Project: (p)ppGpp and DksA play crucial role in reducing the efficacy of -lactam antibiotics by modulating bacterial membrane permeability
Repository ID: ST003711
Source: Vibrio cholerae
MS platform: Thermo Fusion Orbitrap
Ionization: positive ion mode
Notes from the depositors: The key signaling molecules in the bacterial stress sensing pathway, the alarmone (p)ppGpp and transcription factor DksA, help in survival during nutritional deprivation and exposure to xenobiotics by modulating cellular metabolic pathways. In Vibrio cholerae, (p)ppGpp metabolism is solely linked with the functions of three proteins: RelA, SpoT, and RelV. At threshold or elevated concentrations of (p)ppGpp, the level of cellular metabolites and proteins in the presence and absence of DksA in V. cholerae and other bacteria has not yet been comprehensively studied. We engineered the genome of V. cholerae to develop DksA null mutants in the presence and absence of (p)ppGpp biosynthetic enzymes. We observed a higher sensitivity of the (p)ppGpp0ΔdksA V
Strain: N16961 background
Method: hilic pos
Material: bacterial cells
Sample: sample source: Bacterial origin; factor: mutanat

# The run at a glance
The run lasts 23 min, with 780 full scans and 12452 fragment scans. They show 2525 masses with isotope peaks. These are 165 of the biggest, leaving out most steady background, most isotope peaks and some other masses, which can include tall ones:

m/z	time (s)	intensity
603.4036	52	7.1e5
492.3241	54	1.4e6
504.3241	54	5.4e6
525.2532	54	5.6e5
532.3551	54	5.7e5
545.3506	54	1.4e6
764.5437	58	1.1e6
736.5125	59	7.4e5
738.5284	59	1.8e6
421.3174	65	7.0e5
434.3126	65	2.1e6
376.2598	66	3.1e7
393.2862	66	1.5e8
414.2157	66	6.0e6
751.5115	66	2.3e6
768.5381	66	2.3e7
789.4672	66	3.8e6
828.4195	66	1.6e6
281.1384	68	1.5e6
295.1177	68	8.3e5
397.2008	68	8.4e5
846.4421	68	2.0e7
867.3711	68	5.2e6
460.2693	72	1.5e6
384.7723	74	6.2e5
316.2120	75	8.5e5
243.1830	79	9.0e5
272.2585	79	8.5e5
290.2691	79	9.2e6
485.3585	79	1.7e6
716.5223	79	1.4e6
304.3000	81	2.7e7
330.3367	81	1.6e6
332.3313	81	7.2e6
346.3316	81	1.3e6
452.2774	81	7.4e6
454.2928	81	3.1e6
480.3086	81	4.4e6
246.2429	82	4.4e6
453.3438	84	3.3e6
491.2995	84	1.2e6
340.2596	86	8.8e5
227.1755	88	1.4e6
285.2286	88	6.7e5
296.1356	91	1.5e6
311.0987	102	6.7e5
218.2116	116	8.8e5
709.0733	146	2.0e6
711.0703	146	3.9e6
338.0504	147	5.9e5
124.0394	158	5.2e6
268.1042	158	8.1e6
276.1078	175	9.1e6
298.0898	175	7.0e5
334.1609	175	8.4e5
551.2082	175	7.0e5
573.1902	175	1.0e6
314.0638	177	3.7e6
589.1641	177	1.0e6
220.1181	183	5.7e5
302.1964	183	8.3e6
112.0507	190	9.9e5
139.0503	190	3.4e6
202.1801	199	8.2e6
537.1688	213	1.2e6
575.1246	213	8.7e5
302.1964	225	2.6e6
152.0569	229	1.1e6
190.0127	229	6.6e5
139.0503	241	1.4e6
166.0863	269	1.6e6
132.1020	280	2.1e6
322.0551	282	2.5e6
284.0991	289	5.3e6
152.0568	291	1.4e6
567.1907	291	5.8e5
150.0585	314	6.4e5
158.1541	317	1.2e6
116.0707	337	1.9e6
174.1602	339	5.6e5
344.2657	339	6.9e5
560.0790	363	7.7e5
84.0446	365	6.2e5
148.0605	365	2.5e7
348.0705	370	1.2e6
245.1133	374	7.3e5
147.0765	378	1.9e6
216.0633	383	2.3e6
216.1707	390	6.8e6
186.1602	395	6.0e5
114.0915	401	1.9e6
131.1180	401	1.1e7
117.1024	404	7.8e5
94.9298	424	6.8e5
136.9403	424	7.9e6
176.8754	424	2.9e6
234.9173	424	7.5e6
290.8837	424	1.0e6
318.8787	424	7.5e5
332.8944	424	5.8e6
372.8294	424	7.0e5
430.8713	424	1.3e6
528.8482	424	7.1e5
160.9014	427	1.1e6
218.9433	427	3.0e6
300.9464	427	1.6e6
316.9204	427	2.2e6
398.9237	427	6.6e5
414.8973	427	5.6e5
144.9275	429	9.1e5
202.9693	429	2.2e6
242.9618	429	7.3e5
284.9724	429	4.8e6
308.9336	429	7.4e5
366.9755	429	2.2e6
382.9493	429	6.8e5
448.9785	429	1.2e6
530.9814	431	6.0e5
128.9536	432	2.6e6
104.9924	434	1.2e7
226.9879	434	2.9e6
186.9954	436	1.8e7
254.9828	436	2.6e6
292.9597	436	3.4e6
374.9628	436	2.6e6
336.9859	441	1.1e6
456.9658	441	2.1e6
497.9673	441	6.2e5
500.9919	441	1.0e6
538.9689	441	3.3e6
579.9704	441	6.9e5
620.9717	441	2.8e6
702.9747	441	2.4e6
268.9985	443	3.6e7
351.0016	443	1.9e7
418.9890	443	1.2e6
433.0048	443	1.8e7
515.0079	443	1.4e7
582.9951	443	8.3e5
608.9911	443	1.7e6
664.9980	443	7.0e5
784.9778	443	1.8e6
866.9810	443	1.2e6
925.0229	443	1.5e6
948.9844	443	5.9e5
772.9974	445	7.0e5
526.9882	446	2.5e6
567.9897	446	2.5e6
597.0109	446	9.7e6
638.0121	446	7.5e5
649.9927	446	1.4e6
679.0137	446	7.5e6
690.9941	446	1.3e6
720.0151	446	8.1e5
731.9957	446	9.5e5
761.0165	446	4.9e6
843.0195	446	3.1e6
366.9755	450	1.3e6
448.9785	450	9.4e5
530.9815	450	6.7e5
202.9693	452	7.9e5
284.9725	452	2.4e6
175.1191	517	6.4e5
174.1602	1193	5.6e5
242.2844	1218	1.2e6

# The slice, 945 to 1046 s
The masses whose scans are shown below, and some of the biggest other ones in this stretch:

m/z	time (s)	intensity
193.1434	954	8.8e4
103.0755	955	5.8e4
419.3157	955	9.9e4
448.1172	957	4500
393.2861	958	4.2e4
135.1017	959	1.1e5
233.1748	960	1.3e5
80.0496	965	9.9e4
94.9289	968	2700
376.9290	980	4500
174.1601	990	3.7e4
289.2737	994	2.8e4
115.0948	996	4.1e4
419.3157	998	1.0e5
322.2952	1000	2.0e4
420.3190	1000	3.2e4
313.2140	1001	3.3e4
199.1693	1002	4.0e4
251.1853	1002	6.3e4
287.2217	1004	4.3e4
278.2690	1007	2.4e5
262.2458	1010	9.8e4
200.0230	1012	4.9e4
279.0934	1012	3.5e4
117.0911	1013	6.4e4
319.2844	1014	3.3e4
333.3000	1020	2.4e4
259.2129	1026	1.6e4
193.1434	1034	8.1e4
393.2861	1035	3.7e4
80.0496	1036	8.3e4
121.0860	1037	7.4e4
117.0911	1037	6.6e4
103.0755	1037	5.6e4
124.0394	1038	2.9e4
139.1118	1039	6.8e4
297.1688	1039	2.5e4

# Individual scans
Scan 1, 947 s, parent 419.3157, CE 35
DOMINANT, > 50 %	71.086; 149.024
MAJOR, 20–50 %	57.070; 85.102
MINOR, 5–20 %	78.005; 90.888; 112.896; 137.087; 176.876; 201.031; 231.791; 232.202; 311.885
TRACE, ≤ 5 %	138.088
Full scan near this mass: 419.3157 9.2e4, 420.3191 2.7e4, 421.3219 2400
Candidate ion formulas, none certain: C26H43O4+, score 0.82. Under C26H43O4+: fragments: 149.024 C8H5O3+, 85.102 C6H13+, 71.086 C5H11+, 57.070 C4H9+. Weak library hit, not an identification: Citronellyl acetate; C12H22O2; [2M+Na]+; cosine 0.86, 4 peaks.

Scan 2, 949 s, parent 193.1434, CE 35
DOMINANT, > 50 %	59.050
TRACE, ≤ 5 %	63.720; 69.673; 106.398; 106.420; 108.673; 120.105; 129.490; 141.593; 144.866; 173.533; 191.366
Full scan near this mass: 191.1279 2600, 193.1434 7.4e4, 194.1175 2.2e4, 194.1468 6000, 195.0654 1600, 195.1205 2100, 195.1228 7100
The ion is C9H21O4+. Confidence 0.97.
Peaks:
- 59.050: C3H7O+

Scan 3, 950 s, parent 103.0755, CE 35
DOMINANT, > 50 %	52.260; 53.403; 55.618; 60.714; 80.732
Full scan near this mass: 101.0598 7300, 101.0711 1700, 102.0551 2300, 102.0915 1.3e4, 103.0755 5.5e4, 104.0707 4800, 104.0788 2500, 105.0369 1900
The ion is C5H11O2+. This scan alone may not settle the call. Much of the strong signal is not assigned to this ion.

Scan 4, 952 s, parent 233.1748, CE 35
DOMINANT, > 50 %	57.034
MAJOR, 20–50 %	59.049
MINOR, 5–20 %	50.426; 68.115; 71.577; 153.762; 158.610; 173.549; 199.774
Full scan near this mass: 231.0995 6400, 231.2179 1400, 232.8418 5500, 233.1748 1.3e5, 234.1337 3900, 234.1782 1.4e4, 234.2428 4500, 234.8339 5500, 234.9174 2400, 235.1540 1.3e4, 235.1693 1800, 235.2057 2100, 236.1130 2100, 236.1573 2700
The ion is C12H25O4+. Confidence 0.95.
Peaks:
- 59.049: C3H7O+
- 57.034: C3H5O+
Chance of each structure:
- Tetrapropylene glycol, CC(O)COC(C)COC(C)COC(C)CO as [M+H-H2O]+ 4%
- CC=COC(C)COCC(C)OCC(C)O as [M+H]+ (in silico) 4%
- 3-[3-(3-prop-2-enoxypropoxy)propoxy]propan-1-ol, C=CCOCCCOCCCOCCCO as [M+H]+ 3%
- other 89%

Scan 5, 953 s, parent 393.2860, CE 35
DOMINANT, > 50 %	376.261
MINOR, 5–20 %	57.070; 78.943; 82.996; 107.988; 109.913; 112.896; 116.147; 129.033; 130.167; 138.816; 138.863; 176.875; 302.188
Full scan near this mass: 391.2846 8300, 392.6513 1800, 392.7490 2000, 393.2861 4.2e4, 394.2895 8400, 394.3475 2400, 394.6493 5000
Tentative composition C21H37N4O3+. This scan alone may not settle the call. Confidence 0.85.
Peaks:
- 376.261: C21H34N3O3+ (NH3 lost)
- 57.070: C4H9+

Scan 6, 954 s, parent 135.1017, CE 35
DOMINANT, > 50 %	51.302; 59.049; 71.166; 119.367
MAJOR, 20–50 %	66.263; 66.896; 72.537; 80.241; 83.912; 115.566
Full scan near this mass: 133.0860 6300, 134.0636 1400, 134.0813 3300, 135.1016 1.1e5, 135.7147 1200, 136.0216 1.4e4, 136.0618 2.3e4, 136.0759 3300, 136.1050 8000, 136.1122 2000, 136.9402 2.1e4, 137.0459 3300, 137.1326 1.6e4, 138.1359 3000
C6H15O3+; most likely C6H14O3 as [M+H]+. No structure assigned. Much of the strong signal is not assigned to this ion.

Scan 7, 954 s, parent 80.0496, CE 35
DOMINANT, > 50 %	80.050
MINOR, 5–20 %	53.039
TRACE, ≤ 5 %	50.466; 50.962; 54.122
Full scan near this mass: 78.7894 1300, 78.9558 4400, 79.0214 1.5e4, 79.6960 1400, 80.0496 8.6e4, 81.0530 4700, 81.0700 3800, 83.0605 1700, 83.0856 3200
The ion is C5H6N+. This scan alone may not settle the call. Confidence 0.98.
Peaks:
- 80.050: precursor
- 53.039: C4H5+ (HCN lost)

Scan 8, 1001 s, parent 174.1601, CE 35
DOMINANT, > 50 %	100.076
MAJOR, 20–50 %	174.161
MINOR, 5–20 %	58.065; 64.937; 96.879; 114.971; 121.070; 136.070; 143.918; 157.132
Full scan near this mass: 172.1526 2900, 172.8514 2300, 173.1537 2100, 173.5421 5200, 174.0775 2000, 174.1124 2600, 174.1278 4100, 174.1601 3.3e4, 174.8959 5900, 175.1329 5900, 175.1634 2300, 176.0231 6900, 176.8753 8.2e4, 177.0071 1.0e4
C8H20N3O+; most likely C8H19N3O as [M+H]+. No structure assigned. This scan alone may not settle the call. Confidence 0.78.
Peaks:
- 174.161: precursor
- 100.076: C5H10NO+ (C3H10N2 lost)
- 58.065: C3H8N+
Chance of each structure for C8H19N3O [M+H]+:
- N-[3-(3-aminopropylamino)propyl]acetamide, CC(=O)NCCCNCCCN 22%
- CC(=O)NCCCCNCCN (in silico) 9%
- 5-(3-aminopropylamino)pentanamide, NCCCNCCCCC(N)=O 6%
- other 63%

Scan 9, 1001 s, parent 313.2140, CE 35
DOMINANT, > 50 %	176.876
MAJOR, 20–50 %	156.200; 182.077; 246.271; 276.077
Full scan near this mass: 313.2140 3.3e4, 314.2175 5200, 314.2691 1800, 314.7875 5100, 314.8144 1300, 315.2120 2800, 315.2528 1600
The ion is C16H34KO3+. Another ion of the same compound would help confirm this. Much of the strong signal is not assigned to this ion.

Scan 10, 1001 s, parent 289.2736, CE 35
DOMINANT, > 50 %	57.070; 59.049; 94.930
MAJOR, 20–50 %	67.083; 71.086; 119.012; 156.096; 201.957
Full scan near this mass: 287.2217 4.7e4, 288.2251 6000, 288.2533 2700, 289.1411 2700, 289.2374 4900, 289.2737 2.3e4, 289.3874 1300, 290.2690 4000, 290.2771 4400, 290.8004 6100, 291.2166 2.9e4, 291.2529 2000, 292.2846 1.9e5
Tentative composition C17H37O3+.

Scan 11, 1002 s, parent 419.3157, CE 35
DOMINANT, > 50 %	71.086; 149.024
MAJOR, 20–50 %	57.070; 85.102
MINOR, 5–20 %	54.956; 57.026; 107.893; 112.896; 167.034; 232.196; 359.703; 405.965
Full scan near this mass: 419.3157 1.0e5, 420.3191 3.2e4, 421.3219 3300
Candidate ion formulas, none certain: C26H43O4+, score 0.85. If right, neutral C26H42O4, [M+H]+. Under C26H43O4+: assigned product ions: 167.034 C8H7O4+, 149.024 C8H5O3+, 85.102 C6H13+, 71.086 C5H11+, 57.070 C4H9+. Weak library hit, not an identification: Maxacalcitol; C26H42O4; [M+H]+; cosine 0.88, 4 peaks.

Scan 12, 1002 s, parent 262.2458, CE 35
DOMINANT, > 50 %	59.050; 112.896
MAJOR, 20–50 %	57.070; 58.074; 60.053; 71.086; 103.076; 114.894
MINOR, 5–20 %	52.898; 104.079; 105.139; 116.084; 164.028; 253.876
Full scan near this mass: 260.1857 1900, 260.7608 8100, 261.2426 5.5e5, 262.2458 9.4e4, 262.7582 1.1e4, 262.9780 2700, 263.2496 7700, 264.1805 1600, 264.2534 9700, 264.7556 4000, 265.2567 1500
The ion is C15H33O3+. What was isolated is the M+1 isotope of that ion.

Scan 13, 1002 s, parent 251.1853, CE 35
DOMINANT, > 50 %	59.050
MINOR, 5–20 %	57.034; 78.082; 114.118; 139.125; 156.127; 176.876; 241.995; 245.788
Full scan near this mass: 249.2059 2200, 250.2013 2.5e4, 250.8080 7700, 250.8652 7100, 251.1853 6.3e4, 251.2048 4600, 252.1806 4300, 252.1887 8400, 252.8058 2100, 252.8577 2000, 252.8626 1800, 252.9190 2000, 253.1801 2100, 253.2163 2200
C12H27O5+; most likely C12H26O5 as [M+H]+. No structure assigned. Confidence 0.93. Likely class: Organooxygen compounds. This scan alone may not settle the call.
Peaks:
- 59.050: C3H7O+
- 57.034: C3H5O+
Chance of each structure for C12H26O5 [M+H]+:
- Tetrapropylene glycol, CC(O)COC(C)COC(C)COC(C)CO 48%
- CC(O)COCC(C)OC(C)COCC(C)O 6%
- 1-[2-[2-(2-hydroxypropoxy)propoxy]propoxy]propan-2-ol, CC(O)COCC(C)OCC(C)OCC(C)O 5%
- 3-[3-[3-(3-hydroxypropoxy)propoxy]propoxy]propan-1-ol, OCCCOCCCOCCCOCCCO 3%
- other 38%

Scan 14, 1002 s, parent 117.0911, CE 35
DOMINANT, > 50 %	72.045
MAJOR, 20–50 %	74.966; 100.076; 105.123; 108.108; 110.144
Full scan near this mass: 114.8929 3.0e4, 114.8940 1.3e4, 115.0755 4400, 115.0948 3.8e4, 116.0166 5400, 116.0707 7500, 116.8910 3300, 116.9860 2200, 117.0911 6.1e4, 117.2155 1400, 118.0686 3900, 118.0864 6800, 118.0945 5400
C6H13O2+; most likely C6H12O2 as [M+H]+. No structure assigned. Much of the strong signal is not assigned to this ion.

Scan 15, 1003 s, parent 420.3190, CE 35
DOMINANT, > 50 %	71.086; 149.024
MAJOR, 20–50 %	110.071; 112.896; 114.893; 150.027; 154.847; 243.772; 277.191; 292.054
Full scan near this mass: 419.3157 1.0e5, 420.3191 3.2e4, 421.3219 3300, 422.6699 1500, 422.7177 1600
The ion is C26H43O4+. What was isolated is the M+1 isotope of that ion.

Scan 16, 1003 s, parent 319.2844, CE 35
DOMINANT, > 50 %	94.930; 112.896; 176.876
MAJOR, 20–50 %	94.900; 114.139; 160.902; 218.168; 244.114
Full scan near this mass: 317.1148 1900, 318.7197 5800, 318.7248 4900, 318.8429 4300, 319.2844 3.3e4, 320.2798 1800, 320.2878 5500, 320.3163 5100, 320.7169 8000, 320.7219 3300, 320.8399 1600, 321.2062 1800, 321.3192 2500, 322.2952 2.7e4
Tentative composition C18H39O4+. Another ion of the same compound would help confirm this. Much of the strong signal is not assigned to this ion.

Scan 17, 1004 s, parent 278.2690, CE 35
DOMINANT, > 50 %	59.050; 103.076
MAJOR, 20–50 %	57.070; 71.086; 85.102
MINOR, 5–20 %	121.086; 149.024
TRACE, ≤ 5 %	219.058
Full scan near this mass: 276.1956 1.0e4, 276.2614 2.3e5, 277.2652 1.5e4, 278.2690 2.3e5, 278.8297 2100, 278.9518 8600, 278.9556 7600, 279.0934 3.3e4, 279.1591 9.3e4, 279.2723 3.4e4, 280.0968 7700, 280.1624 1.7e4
[M+NH4]+ of C15H32O3; a weak lead is 1-[2-(2-methoxyethoxy)ethoxy]decane, CCCCCCCCCCOCCOCCOC or something close to it. Confidence 0.52. Likely class: Organooxygen compounds.
Peaks:
- 121.086: C5H13O3+
- 103.076: C5H11O2+
- 85.102: C6H13+
- 71.086: C5H11+
- 59.050: C3H7O+
- 57.070: C4H9+

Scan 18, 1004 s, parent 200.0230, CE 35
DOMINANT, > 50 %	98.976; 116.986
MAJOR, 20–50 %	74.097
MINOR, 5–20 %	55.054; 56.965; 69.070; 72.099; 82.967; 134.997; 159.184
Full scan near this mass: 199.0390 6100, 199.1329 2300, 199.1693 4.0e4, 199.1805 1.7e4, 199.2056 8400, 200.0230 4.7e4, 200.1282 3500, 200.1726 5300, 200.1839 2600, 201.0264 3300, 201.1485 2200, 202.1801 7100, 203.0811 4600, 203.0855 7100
Likely inorganic or metal-containing ion. Confidence 0.80.

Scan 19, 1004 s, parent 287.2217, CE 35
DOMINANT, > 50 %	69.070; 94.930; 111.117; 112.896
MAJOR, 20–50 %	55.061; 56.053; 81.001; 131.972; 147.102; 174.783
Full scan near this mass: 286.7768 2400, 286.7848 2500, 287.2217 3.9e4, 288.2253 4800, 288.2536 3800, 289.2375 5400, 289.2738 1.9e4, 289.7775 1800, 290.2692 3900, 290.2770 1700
[M+H]+ of C16H30O4, probably 2,2,4-Trimethyl-1,3-pentadienol diisobutyrate, CC(C)C(=O)OCC(C)(C)C(OC(=O)C(C)C)C(C)C. Much of the strong signal is not assigned to this ion.

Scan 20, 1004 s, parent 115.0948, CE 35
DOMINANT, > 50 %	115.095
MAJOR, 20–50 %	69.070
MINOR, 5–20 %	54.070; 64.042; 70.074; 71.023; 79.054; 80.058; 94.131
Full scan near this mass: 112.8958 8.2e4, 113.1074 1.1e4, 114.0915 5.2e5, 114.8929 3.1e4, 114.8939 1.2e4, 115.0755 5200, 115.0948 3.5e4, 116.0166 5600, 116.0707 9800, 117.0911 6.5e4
The ion is C6H12NO+. What was isolated is the M+1 isotope of that ion. The spectrum may be mixed.

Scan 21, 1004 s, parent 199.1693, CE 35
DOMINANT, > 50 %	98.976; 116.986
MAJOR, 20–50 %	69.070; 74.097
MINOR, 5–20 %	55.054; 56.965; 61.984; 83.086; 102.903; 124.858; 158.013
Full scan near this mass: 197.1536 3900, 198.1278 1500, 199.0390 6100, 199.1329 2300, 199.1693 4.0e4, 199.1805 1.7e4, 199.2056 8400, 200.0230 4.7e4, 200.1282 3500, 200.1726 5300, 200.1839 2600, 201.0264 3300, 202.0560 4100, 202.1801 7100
Tentative composition C12H23O2+. Much of the strong signal is not assigned to this ion.

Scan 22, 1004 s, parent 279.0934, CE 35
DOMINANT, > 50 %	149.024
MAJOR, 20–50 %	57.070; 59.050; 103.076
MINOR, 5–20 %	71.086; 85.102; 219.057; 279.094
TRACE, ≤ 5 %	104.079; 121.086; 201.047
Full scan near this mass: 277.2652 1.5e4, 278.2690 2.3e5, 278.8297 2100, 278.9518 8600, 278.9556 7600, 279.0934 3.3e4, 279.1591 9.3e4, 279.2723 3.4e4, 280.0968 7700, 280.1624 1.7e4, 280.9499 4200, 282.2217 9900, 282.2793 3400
Tentative composition C18H16OP+. Much of the strong signal is not assigned to this ion. The spectrum may be mixed.

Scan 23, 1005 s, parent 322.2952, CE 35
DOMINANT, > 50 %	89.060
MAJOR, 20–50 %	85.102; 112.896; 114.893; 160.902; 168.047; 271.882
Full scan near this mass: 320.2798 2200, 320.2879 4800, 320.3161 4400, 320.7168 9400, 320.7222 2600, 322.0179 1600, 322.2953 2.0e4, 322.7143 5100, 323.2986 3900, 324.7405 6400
No formula scored well. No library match.

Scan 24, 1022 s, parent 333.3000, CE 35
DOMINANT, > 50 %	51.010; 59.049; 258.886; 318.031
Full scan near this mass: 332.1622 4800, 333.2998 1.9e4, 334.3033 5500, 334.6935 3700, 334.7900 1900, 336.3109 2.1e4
Tentative composition C19H41O4+. Much of the strong signal is not assigned to this ion.

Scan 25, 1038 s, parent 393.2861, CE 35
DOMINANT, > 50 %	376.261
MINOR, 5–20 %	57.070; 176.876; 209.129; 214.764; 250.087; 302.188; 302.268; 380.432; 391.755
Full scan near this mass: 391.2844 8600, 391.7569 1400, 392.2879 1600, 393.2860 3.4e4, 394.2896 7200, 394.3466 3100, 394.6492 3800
[M+NH4]+ of C21H33N3O3; a weak lead is CC(C)(C)C(=O)Nc1cc(NC(=O)C(C)(C)C)cc(NC(=O)C(C)(C)C)c1 or something close to it. Confidence 0.51.
Peaks:
- 376.261: C21H34N3O3+ (NH3 lost)
- 209.129: C11H17N2O2+
- 57.070: C4H9+
Chance of each structure for C21H33N3O3 [M+NH4]+:
- CC(C)(C)C(=O)Nc1cc(NC(=O)C(C)(C)C)cc(NC(=O)C(C)(C)C)c1 41%
- other 59%

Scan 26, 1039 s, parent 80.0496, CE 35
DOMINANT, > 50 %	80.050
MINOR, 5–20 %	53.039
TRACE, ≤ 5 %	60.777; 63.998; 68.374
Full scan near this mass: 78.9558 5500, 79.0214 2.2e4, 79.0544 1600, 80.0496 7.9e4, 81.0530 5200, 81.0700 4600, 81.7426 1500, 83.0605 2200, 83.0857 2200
The ion is C5H6N+. Confidence 0.99.
Peaks:
- 80.050: precursor
- 53.039: C4H5+ (HCN lost)

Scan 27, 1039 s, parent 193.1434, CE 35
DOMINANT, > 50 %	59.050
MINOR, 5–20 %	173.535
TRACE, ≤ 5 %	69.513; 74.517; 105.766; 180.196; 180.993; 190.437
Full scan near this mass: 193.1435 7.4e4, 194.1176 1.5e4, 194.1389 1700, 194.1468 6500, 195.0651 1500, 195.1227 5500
The ion is C9H21O4+. Confidence 0.97.
Peaks:
- 59.050: C3H7O+

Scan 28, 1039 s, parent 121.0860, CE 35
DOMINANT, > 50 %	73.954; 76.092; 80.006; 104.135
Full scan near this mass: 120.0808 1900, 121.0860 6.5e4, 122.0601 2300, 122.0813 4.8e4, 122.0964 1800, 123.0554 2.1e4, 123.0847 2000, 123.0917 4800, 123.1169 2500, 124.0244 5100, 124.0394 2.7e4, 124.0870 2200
Tentative composition C5H13O3+. Much of the strong signal is not assigned to this ion.

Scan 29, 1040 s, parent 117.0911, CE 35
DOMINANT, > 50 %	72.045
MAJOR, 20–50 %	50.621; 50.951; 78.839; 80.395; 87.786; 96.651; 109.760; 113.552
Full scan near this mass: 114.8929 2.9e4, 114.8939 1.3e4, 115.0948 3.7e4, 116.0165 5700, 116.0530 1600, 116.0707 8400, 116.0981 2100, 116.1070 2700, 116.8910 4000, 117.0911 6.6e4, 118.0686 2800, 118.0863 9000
The ion is C6H13O2+. This scan alone may not settle the call. Much of the strong signal is not assigned to this ion.

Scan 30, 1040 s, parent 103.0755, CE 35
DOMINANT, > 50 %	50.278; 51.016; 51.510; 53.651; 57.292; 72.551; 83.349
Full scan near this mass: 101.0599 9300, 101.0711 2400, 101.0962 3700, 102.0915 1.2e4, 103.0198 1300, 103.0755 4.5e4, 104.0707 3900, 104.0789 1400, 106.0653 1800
Tentative composition C5H11O2+. May be an in-source fragment. Much of the strong signal is not assigned to this ion.

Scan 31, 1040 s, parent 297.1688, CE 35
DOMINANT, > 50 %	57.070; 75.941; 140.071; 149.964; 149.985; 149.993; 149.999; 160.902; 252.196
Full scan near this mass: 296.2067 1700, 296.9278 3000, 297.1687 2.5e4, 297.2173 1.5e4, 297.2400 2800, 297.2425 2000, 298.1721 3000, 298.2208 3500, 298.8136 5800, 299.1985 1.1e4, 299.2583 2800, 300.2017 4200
The ion is C12H26KN4O2+. Another ion of the same compound would help confirm this. Much of the strong signal is not assigned to this ion.

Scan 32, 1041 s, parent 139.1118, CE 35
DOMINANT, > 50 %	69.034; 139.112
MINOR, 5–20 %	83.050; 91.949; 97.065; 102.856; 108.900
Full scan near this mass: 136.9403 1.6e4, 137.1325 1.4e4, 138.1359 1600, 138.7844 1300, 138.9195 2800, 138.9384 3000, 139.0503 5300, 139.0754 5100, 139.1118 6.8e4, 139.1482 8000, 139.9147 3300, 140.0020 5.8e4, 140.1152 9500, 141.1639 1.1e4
[M+H]+ of C9H14O; best candidate, uncertain: Isophorone, CC1=CC(=O)CC(C)(C)C1. Confidence 0.51.
Peaks:
- 139.112: precursor
- 97.065: C6H9O+ (C3H6 lost)
- 83.050: C5H7O+ (C4H8 lost)
- 69.034: C4H5O+ (C5H10 lost)
Chance of each structure for C9H14O [M+H]+:
- Isophorone, CC1=CC(=O)CC(C)(C)C1 51%
- 3,4,5-trimethylcyclohex-2-en-1-one, CC1=CC(=O)CC(C)C1C 7%
- 4-ethyl-3,4-dimethylcyclopent-2-en-1-one, CCC1(C)CC(=O)C=C1C 5%
- 5-ethyl-3-methylcyclohex-2-en-1-one, CCC1CC(=O)C=C(C)C1 3%
- other 34%

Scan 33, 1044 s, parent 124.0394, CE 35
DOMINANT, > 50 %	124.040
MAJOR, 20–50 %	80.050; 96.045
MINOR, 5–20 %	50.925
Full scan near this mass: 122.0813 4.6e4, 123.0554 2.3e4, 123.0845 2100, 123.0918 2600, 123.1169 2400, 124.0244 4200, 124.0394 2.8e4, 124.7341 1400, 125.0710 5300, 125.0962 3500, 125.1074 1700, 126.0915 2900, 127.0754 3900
C6H6NO2+; most likely C6H5NO2 as [M+H]+. No structure assigned. Confidence 0.86.
Peaks:
- 124.040: precursor
- 96.045: C5H6NO+ (CO lost)
- 80.050: C5H6N+ (CO2 lost)
Chance of each structure for C6H5NO2 [M+H]+:
- nicotinic acid, O=C(O)c1cccnc1 48%
- Isonicotinic acid, O=C(O)c1ccncc1 25%
- 3,3a-dihydrocyclopenta[d][1,3]oxazol-2-one, O=C1NC2C=CC=C2O1 6%
- other 21%

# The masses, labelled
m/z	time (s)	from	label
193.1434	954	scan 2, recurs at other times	C9H21O4+ (perhaps background, or a peak's tail)
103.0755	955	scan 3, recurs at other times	probably C5H11O2+ (the spectrum may be mixed) (perhaps background, or a peak's tail)
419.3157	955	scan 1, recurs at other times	unknown (perhaps background, or a peak's tail)
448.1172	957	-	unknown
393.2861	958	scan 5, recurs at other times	tentatively C21H37N4O3+ (perhaps background, or a peak's tail)
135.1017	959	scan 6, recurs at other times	probably C6H14O3 [M+H]+ (the spectrum may be mixed) (perhaps background, or a peak's tail)
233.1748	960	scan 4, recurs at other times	C12H25O4+ (perhaps background, or a peak's tail)
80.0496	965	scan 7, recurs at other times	probably C5H6N+ (perhaps background, or a peak's tail)
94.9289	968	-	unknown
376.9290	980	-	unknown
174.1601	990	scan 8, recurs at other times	probably C8H19N3O [M+H]+ (perhaps background, or a peak's tail)
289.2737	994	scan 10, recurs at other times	tentatively C17H37O3+ (perhaps background, or a peak's tail)
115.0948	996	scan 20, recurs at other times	perhaps an isotope peak of C6H12NO+ (perhaps background, or a peak's tail)
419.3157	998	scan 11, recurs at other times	unknown (perhaps background, or a peak's tail)
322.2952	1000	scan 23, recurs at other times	unknown (perhaps background, or a peak's tail)
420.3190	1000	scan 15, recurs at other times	perhaps an isotope peak of C26H43O4+ (perhaps background, or a peak's tail)
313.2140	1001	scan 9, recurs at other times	probably C16H34KO3+ (the spectrum may be mixed) (perhaps background, or a peak's tail)
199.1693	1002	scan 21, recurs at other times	tentatively C12H23O2+ (the spectrum may be mixed) (perhaps background, or a peak's tail)
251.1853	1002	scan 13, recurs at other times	probably C12H26O5 [M+H]+ (perhaps background, or a peak's tail)
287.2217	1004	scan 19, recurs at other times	likely 2,2,4-Trimethyl-1,3-pentadienol diisobutyrate, C16H30O4 [M+H]+ (the spectrum may be mixed), usually a lab contaminant (perhaps background, or a peak's tail)
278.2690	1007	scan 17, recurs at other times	tentatively 1-[2-(2-methoxyethoxy)ethoxy]decane or an isomer, C15H32O3 [M+NH4]+, usually a lab contaminant (perhaps background, or a peak's tail)
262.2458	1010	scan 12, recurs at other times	perhaps an isotope peak of C15H33O3+ (perhaps background, or a peak's tail)
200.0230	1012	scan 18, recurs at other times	probably an inorganic or metal-containing ion (perhaps background, or a peak's tail)
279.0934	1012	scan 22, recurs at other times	tentatively C18H16OP+ (the spectrum may be mixed) (perhaps background, or a peak's tail)
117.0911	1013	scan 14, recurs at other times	probably C6H12O2 [M+H]+ (the spectrum may be mixed) (perhaps background, or a peak's tail)
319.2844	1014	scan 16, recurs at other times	tentatively C18H39O4+ (the spectrum may be mixed) (perhaps background, or a peak's tail)
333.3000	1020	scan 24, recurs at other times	tentatively C19H41O4+ (the spectrum may be mixed) (perhaps background, or a peak's tail)
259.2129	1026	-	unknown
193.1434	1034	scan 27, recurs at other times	C9H21O4+ (perhaps background, or a peak's tail)
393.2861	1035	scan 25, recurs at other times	tentatively CC(C)(C)C(=O)Nc1cc(NC(=O)C(C)(C)C)cc(NC(=O)C(C)(C)C)c1 or an isomer, C21H33N3O3 [M+NH4]+, usually a lab contaminant (perhaps background, or a peak's tail)
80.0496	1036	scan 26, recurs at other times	C5H6N+ (perhaps background, or a peak's tail)
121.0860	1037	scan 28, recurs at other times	tentatively C5H13O3+ (the spectrum may be mixed) (perhaps background, or a peak's tail)
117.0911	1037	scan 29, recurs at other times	probably C6H13O2+ (the spectrum may be mixed) (perhaps background, or a peak's tail)
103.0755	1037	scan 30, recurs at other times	tentatively C5H11O2+ (the spectrum may be mixed) (perhaps background, or a peak's tail)
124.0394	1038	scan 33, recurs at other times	probably C6H5NO2 [M+H]+ (perhaps background, or a peak's tail)
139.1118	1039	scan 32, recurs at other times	tentatively Isophorone, C9H14O [M+H]+ (perhaps background, or a peak's tail)
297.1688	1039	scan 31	probably C12H26KN4O2+ (the spectrum may be mixed)